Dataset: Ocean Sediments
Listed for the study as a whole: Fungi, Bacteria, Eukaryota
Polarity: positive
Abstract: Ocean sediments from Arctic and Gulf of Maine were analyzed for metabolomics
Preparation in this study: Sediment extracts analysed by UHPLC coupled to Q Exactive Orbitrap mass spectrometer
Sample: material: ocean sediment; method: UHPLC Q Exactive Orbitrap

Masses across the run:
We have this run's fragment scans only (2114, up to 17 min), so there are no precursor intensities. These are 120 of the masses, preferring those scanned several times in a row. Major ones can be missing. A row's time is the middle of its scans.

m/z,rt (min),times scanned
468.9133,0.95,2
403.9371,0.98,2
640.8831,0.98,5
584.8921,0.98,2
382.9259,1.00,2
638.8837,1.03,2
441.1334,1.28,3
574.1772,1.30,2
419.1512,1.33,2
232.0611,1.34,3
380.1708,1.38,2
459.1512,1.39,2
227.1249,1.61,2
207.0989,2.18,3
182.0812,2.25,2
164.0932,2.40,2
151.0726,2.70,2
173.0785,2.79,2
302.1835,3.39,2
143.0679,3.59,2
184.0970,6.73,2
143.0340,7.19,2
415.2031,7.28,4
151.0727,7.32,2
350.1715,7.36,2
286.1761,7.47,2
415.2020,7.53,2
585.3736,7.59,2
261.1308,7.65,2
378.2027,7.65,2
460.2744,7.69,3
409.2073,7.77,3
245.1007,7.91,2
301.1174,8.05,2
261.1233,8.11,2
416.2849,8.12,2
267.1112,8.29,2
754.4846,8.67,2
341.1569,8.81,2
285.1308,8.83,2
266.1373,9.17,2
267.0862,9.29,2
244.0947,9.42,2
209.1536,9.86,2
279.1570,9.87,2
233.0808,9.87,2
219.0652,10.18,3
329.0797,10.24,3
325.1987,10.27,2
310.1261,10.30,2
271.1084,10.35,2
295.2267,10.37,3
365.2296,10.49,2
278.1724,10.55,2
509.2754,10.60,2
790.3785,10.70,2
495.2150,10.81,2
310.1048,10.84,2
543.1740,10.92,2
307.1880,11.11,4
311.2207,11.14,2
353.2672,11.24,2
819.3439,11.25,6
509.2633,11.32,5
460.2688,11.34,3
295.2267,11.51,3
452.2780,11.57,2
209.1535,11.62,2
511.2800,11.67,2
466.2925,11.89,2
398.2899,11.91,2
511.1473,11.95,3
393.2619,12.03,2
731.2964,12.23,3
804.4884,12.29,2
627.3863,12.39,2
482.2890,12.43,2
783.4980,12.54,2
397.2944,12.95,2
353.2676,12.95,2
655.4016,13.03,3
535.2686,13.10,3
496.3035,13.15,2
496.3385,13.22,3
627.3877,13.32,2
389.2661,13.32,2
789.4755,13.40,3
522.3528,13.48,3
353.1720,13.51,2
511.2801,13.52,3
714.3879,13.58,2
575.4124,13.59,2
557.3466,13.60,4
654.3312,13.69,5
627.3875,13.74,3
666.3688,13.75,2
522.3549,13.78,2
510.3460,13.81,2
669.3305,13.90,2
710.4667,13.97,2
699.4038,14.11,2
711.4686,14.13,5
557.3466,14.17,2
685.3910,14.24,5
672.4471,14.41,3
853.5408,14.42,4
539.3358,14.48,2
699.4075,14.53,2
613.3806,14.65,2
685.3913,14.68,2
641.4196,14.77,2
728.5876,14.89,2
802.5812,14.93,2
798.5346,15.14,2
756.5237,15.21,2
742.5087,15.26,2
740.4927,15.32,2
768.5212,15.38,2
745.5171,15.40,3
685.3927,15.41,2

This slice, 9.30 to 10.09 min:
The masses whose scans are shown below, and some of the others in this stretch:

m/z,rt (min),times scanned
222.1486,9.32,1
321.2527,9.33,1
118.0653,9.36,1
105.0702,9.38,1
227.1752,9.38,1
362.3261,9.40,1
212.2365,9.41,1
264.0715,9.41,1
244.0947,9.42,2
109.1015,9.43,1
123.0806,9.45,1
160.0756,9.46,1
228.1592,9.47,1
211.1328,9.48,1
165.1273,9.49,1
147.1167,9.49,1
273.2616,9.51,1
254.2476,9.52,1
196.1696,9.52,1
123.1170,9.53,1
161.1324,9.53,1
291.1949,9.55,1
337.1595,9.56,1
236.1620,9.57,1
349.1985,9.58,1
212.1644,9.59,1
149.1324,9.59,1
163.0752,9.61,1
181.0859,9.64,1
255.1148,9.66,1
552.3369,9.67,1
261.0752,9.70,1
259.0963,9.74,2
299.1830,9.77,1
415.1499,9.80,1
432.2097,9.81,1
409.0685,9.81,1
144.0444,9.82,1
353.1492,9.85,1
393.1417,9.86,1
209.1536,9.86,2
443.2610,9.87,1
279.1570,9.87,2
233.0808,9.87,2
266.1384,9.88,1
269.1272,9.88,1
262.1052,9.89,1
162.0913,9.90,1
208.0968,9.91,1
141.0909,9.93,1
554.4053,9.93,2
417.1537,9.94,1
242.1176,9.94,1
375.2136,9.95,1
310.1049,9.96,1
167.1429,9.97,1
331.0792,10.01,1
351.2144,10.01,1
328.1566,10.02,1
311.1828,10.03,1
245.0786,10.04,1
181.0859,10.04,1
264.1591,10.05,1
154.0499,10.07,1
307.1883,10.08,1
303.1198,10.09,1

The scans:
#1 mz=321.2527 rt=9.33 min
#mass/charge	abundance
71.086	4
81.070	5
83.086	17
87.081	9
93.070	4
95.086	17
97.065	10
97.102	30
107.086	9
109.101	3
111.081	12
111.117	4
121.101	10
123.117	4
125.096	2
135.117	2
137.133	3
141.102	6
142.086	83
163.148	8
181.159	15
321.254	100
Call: Best ion formula, uncertain: C19H33N2O2+. Estimated probability 0.78.
Assigned peaks: m/z 71.086 C5H11+ | m/z 81.070 C6H9+ | m/z 83.086 C6H11+ | m/z 87.081 C5H11O+ | m/z 93.070 C7H9+ | m/z 95.086 C7H11+ | m/z 97.065 C6H9O+ | m/z 97.102 C7H13+ | m/z 107.086 C8H11+ | m/z 111.081 C7H11O+ | m/z 111.117 C8H15+ | m/z 121.101 C9H13+ | m/z 123.117 C9H15+ | m/z 141.102 C7H13N2O+ | m/z 142.086 C7H12NO2+ | m/z 163.148 C12H19+ | m/z 181.159 C12H21O+ | m/z 321.254 precursor

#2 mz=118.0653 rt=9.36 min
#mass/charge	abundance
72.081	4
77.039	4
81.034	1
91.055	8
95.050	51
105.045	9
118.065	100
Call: Best ion formula, uncertain: C8H8N+. The call may need more than this one scan.

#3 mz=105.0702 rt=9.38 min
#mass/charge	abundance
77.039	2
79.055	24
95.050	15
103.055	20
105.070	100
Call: The ion is C8H9+.

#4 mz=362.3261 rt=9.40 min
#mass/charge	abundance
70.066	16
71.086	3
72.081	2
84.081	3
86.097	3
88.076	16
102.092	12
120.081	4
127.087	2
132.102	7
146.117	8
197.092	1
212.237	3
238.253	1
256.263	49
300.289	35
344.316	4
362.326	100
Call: Tentatively CCCCCCCCCCCCN(CCOCCO)CCOCCO or a related isomer (C20H43NO4, [M+H]+). Estimated probability 0.55.
Assigned peaks: m/z 70.066 C4H8N+ | m/z 71.086 C5H11+ | m/z 72.081 C4H10N+ | m/z 84.081 C5H10N+ | m/z 86.097 C5H12N+ | m/z 88.076 C4H10NO+ | m/z 102.092 C5H12NO+ | m/z 120.081 C8H10N+ | m/z 132.102 C6H14NO2+ | m/z 146.117 C7H16NO2+ | m/z 212.237 C14H30N+ | m/z 256.263 C16H34NO+ | m/z 300.289 C18H38NO2+ (C2H6O2 lost) | m/z 344.316 C20H42NO3+ (H2O lost) | m/z 362.326 precursor

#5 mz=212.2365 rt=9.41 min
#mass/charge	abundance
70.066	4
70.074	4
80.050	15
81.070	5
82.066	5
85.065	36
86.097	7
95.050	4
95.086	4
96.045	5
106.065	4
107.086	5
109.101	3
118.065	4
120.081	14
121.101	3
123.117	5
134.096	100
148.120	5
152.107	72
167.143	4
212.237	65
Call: Small ions: 86.097 C5H12N+.

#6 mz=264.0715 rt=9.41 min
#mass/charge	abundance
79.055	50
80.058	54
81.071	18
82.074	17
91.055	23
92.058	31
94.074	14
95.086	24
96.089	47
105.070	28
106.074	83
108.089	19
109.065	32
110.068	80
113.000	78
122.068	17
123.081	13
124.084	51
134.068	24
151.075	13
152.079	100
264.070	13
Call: No confident match or formula.

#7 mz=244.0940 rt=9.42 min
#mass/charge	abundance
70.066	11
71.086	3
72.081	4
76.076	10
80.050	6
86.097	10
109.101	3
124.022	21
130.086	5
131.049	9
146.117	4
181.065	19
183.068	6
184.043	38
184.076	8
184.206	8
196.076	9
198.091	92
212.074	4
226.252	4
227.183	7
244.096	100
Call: Small ions: 130.086 C6H12NO2+, 86.097 C5H12N+, 80.050 C5H6N+, 76.076 C3H10NO+, 70.066 C4H8N+.

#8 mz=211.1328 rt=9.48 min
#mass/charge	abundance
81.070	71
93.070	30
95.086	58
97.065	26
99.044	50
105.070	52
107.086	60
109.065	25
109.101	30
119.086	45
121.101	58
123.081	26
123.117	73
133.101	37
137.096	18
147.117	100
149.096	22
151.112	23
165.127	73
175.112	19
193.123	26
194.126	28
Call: The ion is C12H19O3+. Estimated probability 1.00.
Assigned peaks: m/z 81.070 C6H9+ | m/z 93.070 C7H9+ | m/z 95.086 C7H11+ | m/z 97.065 C6H9O+ | m/z 99.044 C5H7O2+ | m/z 105.070 C8H9+ | m/z 107.086 C8H11+ | m/z 109.065 C7H9O+ | m/z 109.101 C8H13+ | m/z 119.086 C9H11+ (C3H8O3 lost) | m/z 121.101 C9H13+ (C3H6O3 lost) | m/z 123.081 C8H11O+ (C4H8O2 lost) | m/z 123.117 C9H15+ (C3H4O3 lost) | m/z 133.101 C10H13+ (C2H6O3 lost) | m/z 137.096 C9H13O+ (C3H6O2 lost) | m/z 147.117 C11H15+ (CH2O2 + H2O lost) | m/z 149.096 C10H13O+ (C2H6O2 lost) | m/z 151.112 C10H15O+ (C2H4O2 lost) | m/z 165.127 C11H17O+ (CH2O2 lost) | m/z 175.112 C12H15O+ (2 H2O lost) | m/z 193.123 C12H17O2+ (H2O lost)

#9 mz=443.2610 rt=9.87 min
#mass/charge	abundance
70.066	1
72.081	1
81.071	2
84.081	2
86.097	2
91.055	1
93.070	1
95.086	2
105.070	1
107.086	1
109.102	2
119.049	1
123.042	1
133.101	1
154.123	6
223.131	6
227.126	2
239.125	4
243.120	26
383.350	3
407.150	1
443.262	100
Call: Small ions: 154.123 C9H16NO+, 109.102 C8H13+, 105.070 C8H9+, 95.086 C7H11+, 86.097 C5H12N+, 84.081 C5H10N+, 81.071 C6H9+.

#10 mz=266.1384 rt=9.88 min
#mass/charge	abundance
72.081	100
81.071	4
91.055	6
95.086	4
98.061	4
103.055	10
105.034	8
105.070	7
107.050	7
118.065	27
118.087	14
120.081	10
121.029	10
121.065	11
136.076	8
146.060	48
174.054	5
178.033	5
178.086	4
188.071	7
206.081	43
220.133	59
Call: The ion is C14H20NO4+. Estimated probability 1.00. Class: Carboxylic acids and derivatives.
Assigned peaks: m/z 72.081 C4H10N+ | m/z 81.071 C6H9+ | m/z 91.055 C7H7+ | m/z 103.055 C8H7+ | m/z 105.034 C7H5O+ | m/z 105.070 C8H9+ | m/z 107.050 C7H7O+ | m/z 118.065 C8H8N+ | m/z 118.087 C5H12NO2+ | m/z 120.081 C8H10N+ | m/z 121.029 C7H5O2+ | m/z 121.065 C8H9O+ | m/z 136.076 C8H10NO+ | m/z 146.060 C9H8NO+ | m/z 178.086 C10H12NO2+ (C4H8O2 lost) | m/z 188.071 C11H10NO2+ | m/z 206.081 C11H12NO3+ (C3H8O lost) | m/z 220.133 C13H18NO2+ (CH2O2 lost)

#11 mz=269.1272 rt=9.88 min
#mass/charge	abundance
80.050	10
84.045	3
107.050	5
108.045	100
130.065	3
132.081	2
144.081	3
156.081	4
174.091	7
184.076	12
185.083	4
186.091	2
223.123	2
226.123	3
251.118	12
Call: Losses from the precursor: H2O to 251.118. Small ions: 108.045 C6H6NO+, 80.050 C5H6N+.

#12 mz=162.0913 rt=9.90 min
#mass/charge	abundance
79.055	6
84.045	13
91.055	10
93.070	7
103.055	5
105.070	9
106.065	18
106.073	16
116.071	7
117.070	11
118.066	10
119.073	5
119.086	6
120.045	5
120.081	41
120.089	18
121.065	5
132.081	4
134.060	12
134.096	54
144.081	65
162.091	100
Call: The ion is C10H12NO+. Estimated probability 1.00.
Assigned peaks: m/z 79.055 C6H7+ (C4H5NO lost) | m/z 84.045 C4H6NO+ (C6H6 lost) | m/z 91.055 C7H7+ (C3H5NO lost) | m/z 93.070 C7H9+ (C3H3NO lost) | m/z 103.055 C8H7+ (C2H5NO lost) | m/z 105.070 C8H9+ (C2H3NO lost) | m/z 106.065 C7H8N+ (C3H4O lost) | m/z 117.070 C9H9+ (CH3NO lost) | m/z 118.066 C8H8N+ (C2H4O lost) | m/z 119.086 C9H11+ (HNCO lost) | m/z 120.045 C7H6NO+ (C3H6 lost) | m/z 120.081 C8H10N+ (C2H2O lost) | m/z 121.065 C8H9O+ (C2H3N lost) | m/z 132.081 C9H10N+ (CH2O lost) | m/z 134.060 C8H8NO+ (C2H4 lost) | m/z 134.096 C9H12N+ (CO lost) | m/z 144.081 C10H10N+ (H2O lost) | m/z 162.091 precursor

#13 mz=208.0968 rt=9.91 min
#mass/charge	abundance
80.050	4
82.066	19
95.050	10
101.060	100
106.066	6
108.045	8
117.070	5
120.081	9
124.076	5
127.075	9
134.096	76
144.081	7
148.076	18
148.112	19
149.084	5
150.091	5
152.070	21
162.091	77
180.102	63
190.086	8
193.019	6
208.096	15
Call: The ion is C11H14NO3+. Estimated probability 0.99.
Assigned peaks: m/z 80.050 C5H6N+ | m/z 82.066 C5H8N+ | m/z 95.050 C6H7O+ | m/z 101.060 C5H9O2+ | m/z 106.066 C7H8N+ | m/z 108.045 C6H6NO+ | m/z 117.070 C9H9+ (C2H5NO3 lost) | m/z 120.081 C8H10N+ (C3H4O3 lost) | m/z 124.076 C7H10NO+ (C4H4O2 lost) | m/z 127.075 C7H11O2+ (C4H3NO lost) | m/z 134.096 C9H12N+ (C2H2O3 lost) | m/z 144.081 C10H10N+ (CH2O2 + H2O lost) | m/z 148.076 C9H10NO+ (C2H4O2 lost) | m/z 150.091 C9H12NO+ (C2H2O2 lost) | m/z 152.070 C8H10NO2+ (C3H4O lost) | m/z 162.091 C10H12NO+ (CH2O2 lost) | m/z 180.102 C10H14NO2+ (CO lost) | m/z 190.086 C11H12NO2+ (H2O lost) | m/z 208.096 precursor

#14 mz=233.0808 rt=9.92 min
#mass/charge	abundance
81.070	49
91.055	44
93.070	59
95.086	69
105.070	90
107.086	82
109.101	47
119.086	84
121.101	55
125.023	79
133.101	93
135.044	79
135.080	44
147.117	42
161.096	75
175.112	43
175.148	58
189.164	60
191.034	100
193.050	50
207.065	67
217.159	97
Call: The ion is C13H13O4+. Estimated probability 1.00.
Candidates for C13H14O5 [M+H-H2O]+, with the chance of each: Citrinin, CC1=C2C(=COC(C)C2C)C(=O)C(C(=O)O)=C1O, p=28% | not listed, p=72%
Assigned peaks: m/z 81.070 C6H9+ | m/z 91.055 C7H7+ | m/z 93.070 C7H9+ | m/z 105.070 C8H9+ | m/z 119.086 C9H11+ | m/z 125.023 C6H5O3+ | m/z 133.101 C10H13+ (C3O4 lost) | m/z 135.044 C8H7O2+ (C5H6O2 lost) | m/z 135.080 C9H11O+ (C4H2O3 lost) | m/z 161.096 C11H13O+ (C2O3 lost) | m/z 191.034 C10H7O4+ (C3H6 lost) | m/z 193.050 C10H9O4+ (C3H4 lost) | m/z 207.065 C11H11O4+ (C2H2 lost)

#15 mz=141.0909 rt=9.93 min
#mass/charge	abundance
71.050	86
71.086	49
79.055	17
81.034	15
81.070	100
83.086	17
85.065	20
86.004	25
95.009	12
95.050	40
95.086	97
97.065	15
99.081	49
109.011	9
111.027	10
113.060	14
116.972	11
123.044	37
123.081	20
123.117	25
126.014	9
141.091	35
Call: The ion is C8H13O2+. Estimated probability 1.00.
Assigned peaks: m/z 71.050 C4H7O+ (C4H6O lost) | m/z 71.086 C5H11+ (C3H2O2 lost) | m/z 79.055 C6H7+ (C2H6O2 lost) | m/z 81.034 C5H5O+ (C3H8O lost) | m/z 81.070 C6H9+ (C2H4O2 lost) | m/z 83.086 C6H11+ (C2H2O2 lost) | m/z 85.065 C5H9O+ (C3H4O lost) | m/z 95.050 C6H7O+ (C2H6O lost) | m/z 95.086 C7H11+ (CH2O2 lost) | m/z 97.065 C6H9O+ (C2H4O lost) | m/z 99.081 C6H11O+ (C2H2O lost) | m/z 113.060 C6H9O2+ (C2H4 lost) | m/z 123.081 C8H11O+ (H2O lost) | m/z 141.091 precursor

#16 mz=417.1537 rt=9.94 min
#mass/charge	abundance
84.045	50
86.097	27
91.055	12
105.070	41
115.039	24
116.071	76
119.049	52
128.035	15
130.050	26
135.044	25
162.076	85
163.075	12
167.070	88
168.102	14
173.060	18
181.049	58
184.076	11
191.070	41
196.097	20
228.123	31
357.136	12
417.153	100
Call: Small ions: 130.050 C5H8NO3+, 128.035 C5H6NO3+, 116.071 C5H10NO2+, 115.039 C5H7O3+, 105.070 C8H9+, 91.055 C7H7+, 86.097 C5H12N+, 84.045 C4H6NO+. Possible markers: 84.045 (glutamate or glutamine fragment).

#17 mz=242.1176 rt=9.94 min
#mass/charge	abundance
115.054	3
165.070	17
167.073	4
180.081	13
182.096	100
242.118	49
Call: C15H16NO2+; most likely C15H15NO2 as [M+H]+. No structure assigned. Estimated probability 0.97.
Assigned peaks: m/z 165.070 C13H9+ (C2H7NO2 lost) | m/z 180.081 C13H10N+ (C2H6O2 lost) | m/z 182.096 C13H12N+ (C2H4O2 lost) | m/z 242.118 precursor

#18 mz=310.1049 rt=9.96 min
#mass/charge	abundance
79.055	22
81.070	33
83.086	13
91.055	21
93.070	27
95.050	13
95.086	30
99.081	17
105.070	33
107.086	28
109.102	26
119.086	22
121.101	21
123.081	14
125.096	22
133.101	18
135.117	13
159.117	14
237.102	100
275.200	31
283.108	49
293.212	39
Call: The ion is C16H17NNaO4+. This ion alone may not settle the call. Estimated probability 0.90.
Assigned peaks: m/z 79.055 C6H7+ | m/z 81.070 C6H9+ | m/z 83.086 C6H11+ | m/z 91.055 C7H7+ | m/z 93.070 C7H9+ | m/z 95.050 C6H7O+ | m/z 95.086 C7H11+ | m/z 99.081 C6H11O+ | m/z 105.070 C8H9+ | m/z 107.086 C8H11+ | m/z 109.102 C8H13+ | m/z 119.086 C9H11+ | m/z 121.101 C9H13+ | m/z 123.081 C8H11O+ | m/z 125.096 C8H13O+ | m/z 133.101 C10H13+ | m/z 135.117 C10H15+ | m/z 159.117 C12H15+

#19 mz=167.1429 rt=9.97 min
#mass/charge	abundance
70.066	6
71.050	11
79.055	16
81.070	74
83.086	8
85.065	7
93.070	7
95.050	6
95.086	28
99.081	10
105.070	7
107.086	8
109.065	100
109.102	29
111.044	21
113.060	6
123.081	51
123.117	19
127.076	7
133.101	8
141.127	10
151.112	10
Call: The ion is C11H19O+. Estimated probability 1.00.
Assigned peaks: m/z 71.050 C4H7O+ (C7H12 lost) | m/z 79.055 C6H7+ (C5H12O lost) | m/z 81.070 C6H9+ (C5H10O lost) | m/z 83.086 C6H11+ (C5H8O lost) | m/z 85.065 C5H9O+ (C6H10 lost) | m/z 93.070 C7H9+ (C4H10O lost) | m/z 95.050 C6H7O+ (C5H12 lost) | m/z 95.086 C7H11+ (C4H8O lost) | m/z 99.081 C6H11O+ (C5H8 lost) | m/z 105.070 C8H9+ | m/z 107.086 C8H11+ (C3H8O lost) | m/z 109.065 C7H9O+ (C4H10 lost) | m/z 109.102 C8H13+ (C3H6O lost) | m/z 123.081 C8H11O+ (C3H8 lost) | m/z 123.117 C9H15+ (C2H4O lost) | m/z 133.101 C10H13+ | m/z 141.127 C9H17O+ (C2H2 lost) | m/z 151.112 C10H15O+ (CH4 lost)

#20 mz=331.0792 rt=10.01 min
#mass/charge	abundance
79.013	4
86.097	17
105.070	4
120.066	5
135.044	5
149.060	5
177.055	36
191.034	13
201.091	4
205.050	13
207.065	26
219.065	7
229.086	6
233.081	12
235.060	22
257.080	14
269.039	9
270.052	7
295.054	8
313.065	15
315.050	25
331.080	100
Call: Losses from the precursor: C2H2O3 to 257.080. Small ions: 120.066 C4H10NO3+, 105.070 C8H9+, 86.097 C5H12N+. Possible markers: 86.097 (leucine or isoleucine immonium).

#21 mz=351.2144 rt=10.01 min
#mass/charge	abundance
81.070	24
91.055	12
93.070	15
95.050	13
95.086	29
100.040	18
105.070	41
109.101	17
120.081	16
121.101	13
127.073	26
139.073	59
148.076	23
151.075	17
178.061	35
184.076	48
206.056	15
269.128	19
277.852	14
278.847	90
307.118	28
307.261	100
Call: Small ions: 148.076 C9H10NO+, 121.101 C9H13+, 120.081 C8H10N+, 109.101 C8H13+, 105.070 C8H9+, 100.040 C4H6NO2+, 95.086 C7H11+, 95.050 C6H7O+, 93.070 C7H9+, 91.055 C7H7+, 81.070 C6H9+. Possible markers: 120.081 (phenylalanine immonium).

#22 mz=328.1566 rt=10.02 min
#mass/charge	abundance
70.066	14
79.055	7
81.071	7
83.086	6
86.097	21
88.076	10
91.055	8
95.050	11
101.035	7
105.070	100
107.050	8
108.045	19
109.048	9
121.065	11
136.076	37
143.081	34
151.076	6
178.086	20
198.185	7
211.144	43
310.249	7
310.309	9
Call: Small ions: 136.076 C8H10NO+, 121.065 C8H9O+, 108.045 C6H6NO+, 107.050 C7H7O+, 105.070 C8H9+, 101.035 C3H5N2O2+, 95.050 C6H7O+, 91.055 C7H7+, 88.076 C4H10NO+, 86.097 C5H12N+, 83.086 C6H11+, 81.071 C6H9+, 79.055 C6H7+, 70.066 C4H8N+. Possible markers: 136.076 (tyrosine immonium), 86.097 (leucine or isoleucine immonium).

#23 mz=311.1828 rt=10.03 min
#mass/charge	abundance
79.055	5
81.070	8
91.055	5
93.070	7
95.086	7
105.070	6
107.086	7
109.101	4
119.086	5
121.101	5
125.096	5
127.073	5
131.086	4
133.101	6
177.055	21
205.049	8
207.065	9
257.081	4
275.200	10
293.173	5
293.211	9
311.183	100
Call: Losses from the precursor: H2O to 293.173. Small ions: 133.101 C10H13+, 131.086 C10H11+, 125.096 C8H13O+, 121.101 C9H13+, 119.086 C9H11+, 109.101 C8H13+, 107.086 C8H11+, 105.070 C8H9+, 95.086 C7H11+, 93.070 C7H9+, 91.055 C7H7+, 81.070 C6H9+, 79.055 C6H7+. Possible markers: 91.055 (benzyl or tropylium).

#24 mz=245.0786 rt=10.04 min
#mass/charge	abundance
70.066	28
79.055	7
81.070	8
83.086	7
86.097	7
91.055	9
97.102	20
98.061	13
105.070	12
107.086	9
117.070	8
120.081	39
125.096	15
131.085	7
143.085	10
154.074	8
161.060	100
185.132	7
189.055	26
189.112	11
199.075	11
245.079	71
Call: Small ions: 143.085 C11H11+, 131.085 C10H11+, 125.096 C8H13O+, 117.070 C9H9+, 107.086 C8H11+, 105.070 C8H9+, 98.061 C5H8NO+, 91.055 C7H7+, 86.097 C5H12N+, 83.086 C6H11+, 81.070 C6H9+, 79.055 C6H7+, 70.066 C4H8N+. Possible markers: 70.066 (proline immonium).

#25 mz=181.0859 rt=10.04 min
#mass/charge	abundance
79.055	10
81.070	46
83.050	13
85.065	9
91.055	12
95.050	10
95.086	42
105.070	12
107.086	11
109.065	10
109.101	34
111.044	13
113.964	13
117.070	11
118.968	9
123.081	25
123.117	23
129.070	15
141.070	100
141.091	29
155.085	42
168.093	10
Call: C10H13O3+; most likely C10H12O3 as [M+H]+. No structure assigned. Estimated probability 0.79.
Assigned peaks: m/z 79.055 C6H7+ | m/z 81.070 C6H9+ | m/z 83.050 C5H7O+ (C5H6O2 lost) | m/z 85.065 C5H9O+ (C5H4O2 lost) | m/z 91.055 C7H7+ (C3H6O3 lost) | m/z 95.050 C6H7O+ (C4H6O2 lost) | m/z 95.086 C7H11+ (C3H2O3 lost) | m/z 105.070 C8H9+ (C2H4O3 lost) | m/z 107.086 C8H11+ (C2H2O3 lost) | m/z 109.065 C7H9O+ (C3H4O2 lost) | m/z 109.101 C8H13+ (C2O3 lost) | m/z 111.044 C6H7O2+ (C4H6O lost) | m/z 117.070 C9H9+ (CH2O2 + H2O lost) | m/z 123.081 C8H11O+ (C2H2O2 lost)

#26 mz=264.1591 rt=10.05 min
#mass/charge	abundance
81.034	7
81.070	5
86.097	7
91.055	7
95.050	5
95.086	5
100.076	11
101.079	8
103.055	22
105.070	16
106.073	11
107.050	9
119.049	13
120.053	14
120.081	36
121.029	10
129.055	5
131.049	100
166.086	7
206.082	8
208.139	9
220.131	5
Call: C15H22NO3+; most likely C15H21NO3 as [M+H]+. No structure assigned. Estimated probability 0.94.
Assigned peaks: m/z 81.034 C5H5O+ | m/z 81.070 C6H9+ | m/z 86.097 C5H12N+ | m/z 91.055 C7H7+ | m/z 95.050 C6H7O+ | m/z 95.086 C7H11+ | m/z 100.076 C5H10NO+ | m/z 103.055 C8H7+ | m/z 105.070 C8H9+ | m/z 107.050 C7H7O+ | m/z 119.049 C8H7O+ | m/z 120.081 C8H10N+ | m/z 121.029 C7H5O2+ | m/z 129.055 C6H9O3+ | m/z 131.049 C9H7O+ | m/z 166.086 C9H12NO2+ (C6H10O lost) | m/z 206.082 C11H12NO3+ (C4H10 lost)

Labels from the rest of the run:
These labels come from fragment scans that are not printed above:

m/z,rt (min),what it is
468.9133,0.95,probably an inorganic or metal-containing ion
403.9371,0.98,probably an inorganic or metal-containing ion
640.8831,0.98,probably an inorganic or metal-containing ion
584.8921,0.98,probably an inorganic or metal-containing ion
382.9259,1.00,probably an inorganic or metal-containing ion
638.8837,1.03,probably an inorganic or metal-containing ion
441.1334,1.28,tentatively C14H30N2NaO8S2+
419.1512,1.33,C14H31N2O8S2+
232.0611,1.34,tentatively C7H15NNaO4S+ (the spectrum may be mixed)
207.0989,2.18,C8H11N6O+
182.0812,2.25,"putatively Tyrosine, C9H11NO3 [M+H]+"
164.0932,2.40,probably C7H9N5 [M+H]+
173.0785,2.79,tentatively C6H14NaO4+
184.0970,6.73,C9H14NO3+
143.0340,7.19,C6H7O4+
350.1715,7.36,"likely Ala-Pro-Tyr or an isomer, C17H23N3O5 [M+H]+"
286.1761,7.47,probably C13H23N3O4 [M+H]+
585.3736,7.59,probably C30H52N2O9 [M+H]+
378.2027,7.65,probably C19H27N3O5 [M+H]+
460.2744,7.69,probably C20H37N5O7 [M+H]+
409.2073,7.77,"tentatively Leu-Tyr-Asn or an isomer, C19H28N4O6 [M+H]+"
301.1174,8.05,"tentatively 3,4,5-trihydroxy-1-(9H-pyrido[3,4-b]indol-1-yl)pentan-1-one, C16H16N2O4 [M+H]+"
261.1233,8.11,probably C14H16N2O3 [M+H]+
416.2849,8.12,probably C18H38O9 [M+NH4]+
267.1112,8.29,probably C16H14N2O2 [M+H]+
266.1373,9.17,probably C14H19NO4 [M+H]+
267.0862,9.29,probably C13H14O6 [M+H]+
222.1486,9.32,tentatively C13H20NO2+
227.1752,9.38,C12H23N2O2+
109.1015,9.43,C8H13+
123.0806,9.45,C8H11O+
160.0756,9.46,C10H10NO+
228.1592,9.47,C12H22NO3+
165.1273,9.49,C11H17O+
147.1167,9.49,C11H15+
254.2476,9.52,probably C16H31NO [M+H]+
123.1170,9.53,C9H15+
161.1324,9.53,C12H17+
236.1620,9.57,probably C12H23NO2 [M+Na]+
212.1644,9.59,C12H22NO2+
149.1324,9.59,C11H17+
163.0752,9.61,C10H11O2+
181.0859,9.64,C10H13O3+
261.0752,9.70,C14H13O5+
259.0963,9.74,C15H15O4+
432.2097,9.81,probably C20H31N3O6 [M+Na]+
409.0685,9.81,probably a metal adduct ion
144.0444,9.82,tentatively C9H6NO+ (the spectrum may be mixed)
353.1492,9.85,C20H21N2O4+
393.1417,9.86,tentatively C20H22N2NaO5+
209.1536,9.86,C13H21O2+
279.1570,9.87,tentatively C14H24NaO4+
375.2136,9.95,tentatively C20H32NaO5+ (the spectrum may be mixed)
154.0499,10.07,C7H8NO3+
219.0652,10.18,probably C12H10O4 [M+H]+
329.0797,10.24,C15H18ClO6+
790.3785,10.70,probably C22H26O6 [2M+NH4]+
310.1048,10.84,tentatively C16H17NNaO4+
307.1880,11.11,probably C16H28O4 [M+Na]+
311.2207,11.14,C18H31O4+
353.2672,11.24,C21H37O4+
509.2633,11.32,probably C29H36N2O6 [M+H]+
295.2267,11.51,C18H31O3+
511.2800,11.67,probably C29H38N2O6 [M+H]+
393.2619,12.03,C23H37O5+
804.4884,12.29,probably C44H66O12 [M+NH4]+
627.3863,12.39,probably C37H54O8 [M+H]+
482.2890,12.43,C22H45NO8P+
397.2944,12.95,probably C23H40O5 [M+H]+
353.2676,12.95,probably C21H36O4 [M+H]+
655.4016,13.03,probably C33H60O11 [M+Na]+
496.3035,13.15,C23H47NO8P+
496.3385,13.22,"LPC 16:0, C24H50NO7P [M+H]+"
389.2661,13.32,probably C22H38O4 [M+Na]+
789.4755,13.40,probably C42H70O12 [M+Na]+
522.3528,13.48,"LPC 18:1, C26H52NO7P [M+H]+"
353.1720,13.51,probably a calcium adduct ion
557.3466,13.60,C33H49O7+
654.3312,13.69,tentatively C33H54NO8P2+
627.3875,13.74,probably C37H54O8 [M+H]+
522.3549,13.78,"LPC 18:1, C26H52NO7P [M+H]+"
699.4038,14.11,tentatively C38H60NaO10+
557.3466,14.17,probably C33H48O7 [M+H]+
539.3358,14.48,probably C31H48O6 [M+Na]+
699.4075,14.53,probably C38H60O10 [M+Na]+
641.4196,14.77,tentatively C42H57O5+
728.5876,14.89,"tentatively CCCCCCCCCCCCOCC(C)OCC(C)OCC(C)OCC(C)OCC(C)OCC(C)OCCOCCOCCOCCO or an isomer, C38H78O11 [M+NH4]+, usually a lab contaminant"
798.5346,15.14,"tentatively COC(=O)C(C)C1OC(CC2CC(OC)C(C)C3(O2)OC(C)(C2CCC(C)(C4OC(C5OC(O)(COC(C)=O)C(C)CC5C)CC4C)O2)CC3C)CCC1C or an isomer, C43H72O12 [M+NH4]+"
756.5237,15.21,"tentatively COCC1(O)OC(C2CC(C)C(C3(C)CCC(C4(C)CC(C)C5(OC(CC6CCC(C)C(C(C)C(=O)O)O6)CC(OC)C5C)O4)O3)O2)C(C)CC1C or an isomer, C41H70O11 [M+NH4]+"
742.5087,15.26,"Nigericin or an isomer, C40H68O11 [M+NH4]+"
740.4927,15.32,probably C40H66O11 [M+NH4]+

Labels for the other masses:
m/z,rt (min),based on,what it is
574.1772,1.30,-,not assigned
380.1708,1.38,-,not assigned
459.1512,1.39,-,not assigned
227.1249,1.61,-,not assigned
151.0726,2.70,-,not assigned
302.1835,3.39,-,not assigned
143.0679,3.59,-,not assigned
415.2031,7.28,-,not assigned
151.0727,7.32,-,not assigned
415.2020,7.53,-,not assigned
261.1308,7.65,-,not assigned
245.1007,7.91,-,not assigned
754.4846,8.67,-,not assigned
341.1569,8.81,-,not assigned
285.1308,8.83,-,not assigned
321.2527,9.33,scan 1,tentatively C19H33N2O2+
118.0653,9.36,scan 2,tentatively C8H8N+
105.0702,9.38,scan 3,probably C8H9+
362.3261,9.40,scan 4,"tentatively CCCCCCCCCCCCN(CCOCCO)CCOCCO or an isomer, C20H43NO4 [M+H]+, usually a lab contaminant"
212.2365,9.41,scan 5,not assigned
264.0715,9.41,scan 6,not assigned
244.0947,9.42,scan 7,not assigned
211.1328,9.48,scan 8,C12H19O3+
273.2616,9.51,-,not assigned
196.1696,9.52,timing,probably [M+H-H2O]+ of the molecule that gives 236.1620 (C12H23NO2)
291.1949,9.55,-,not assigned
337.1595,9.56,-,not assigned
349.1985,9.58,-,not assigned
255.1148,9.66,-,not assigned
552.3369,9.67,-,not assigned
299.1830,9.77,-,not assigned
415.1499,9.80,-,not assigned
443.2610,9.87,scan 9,not assigned
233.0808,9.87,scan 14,C13H13O4+
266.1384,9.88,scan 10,C14H20NO4+
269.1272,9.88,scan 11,not assigned
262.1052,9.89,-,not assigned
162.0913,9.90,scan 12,C10H12NO+
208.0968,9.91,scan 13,C11H14NO3+
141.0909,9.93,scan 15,C8H13O2+
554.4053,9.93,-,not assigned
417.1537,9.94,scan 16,not assigned
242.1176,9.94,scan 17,probably C15H15NO2 [M+H]+
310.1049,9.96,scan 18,probably C16H17NNaO4+
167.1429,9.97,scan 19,C11H19O+
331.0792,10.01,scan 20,not assigned
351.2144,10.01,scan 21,not assigned
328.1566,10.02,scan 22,not assigned
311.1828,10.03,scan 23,not assigned
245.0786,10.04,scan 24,not assigned
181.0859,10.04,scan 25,probably C10H12O3 [M+H]+
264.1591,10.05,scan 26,probably C15H21NO3 [M+H]+
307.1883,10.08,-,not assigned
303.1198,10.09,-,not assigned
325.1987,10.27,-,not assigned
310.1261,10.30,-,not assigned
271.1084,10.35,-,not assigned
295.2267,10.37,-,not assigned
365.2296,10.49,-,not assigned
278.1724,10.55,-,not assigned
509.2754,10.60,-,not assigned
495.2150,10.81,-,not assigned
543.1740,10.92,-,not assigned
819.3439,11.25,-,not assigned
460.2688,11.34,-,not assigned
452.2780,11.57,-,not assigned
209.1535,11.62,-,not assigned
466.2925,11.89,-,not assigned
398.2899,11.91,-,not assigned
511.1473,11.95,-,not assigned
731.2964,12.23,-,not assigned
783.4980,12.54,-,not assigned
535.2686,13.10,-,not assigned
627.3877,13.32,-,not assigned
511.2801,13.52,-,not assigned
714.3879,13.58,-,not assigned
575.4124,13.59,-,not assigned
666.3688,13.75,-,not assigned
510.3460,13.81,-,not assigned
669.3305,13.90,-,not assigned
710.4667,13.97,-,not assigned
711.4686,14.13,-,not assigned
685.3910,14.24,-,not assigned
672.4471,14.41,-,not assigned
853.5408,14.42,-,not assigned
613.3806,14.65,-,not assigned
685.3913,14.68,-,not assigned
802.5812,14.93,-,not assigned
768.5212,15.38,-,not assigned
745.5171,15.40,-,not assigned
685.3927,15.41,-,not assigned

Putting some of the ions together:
- At 9.57 min, 2 masses probably come from one molecule, C12H23NO2: 236.1620 [M+Na]+ and 196.1696 [M+H-H2O]+.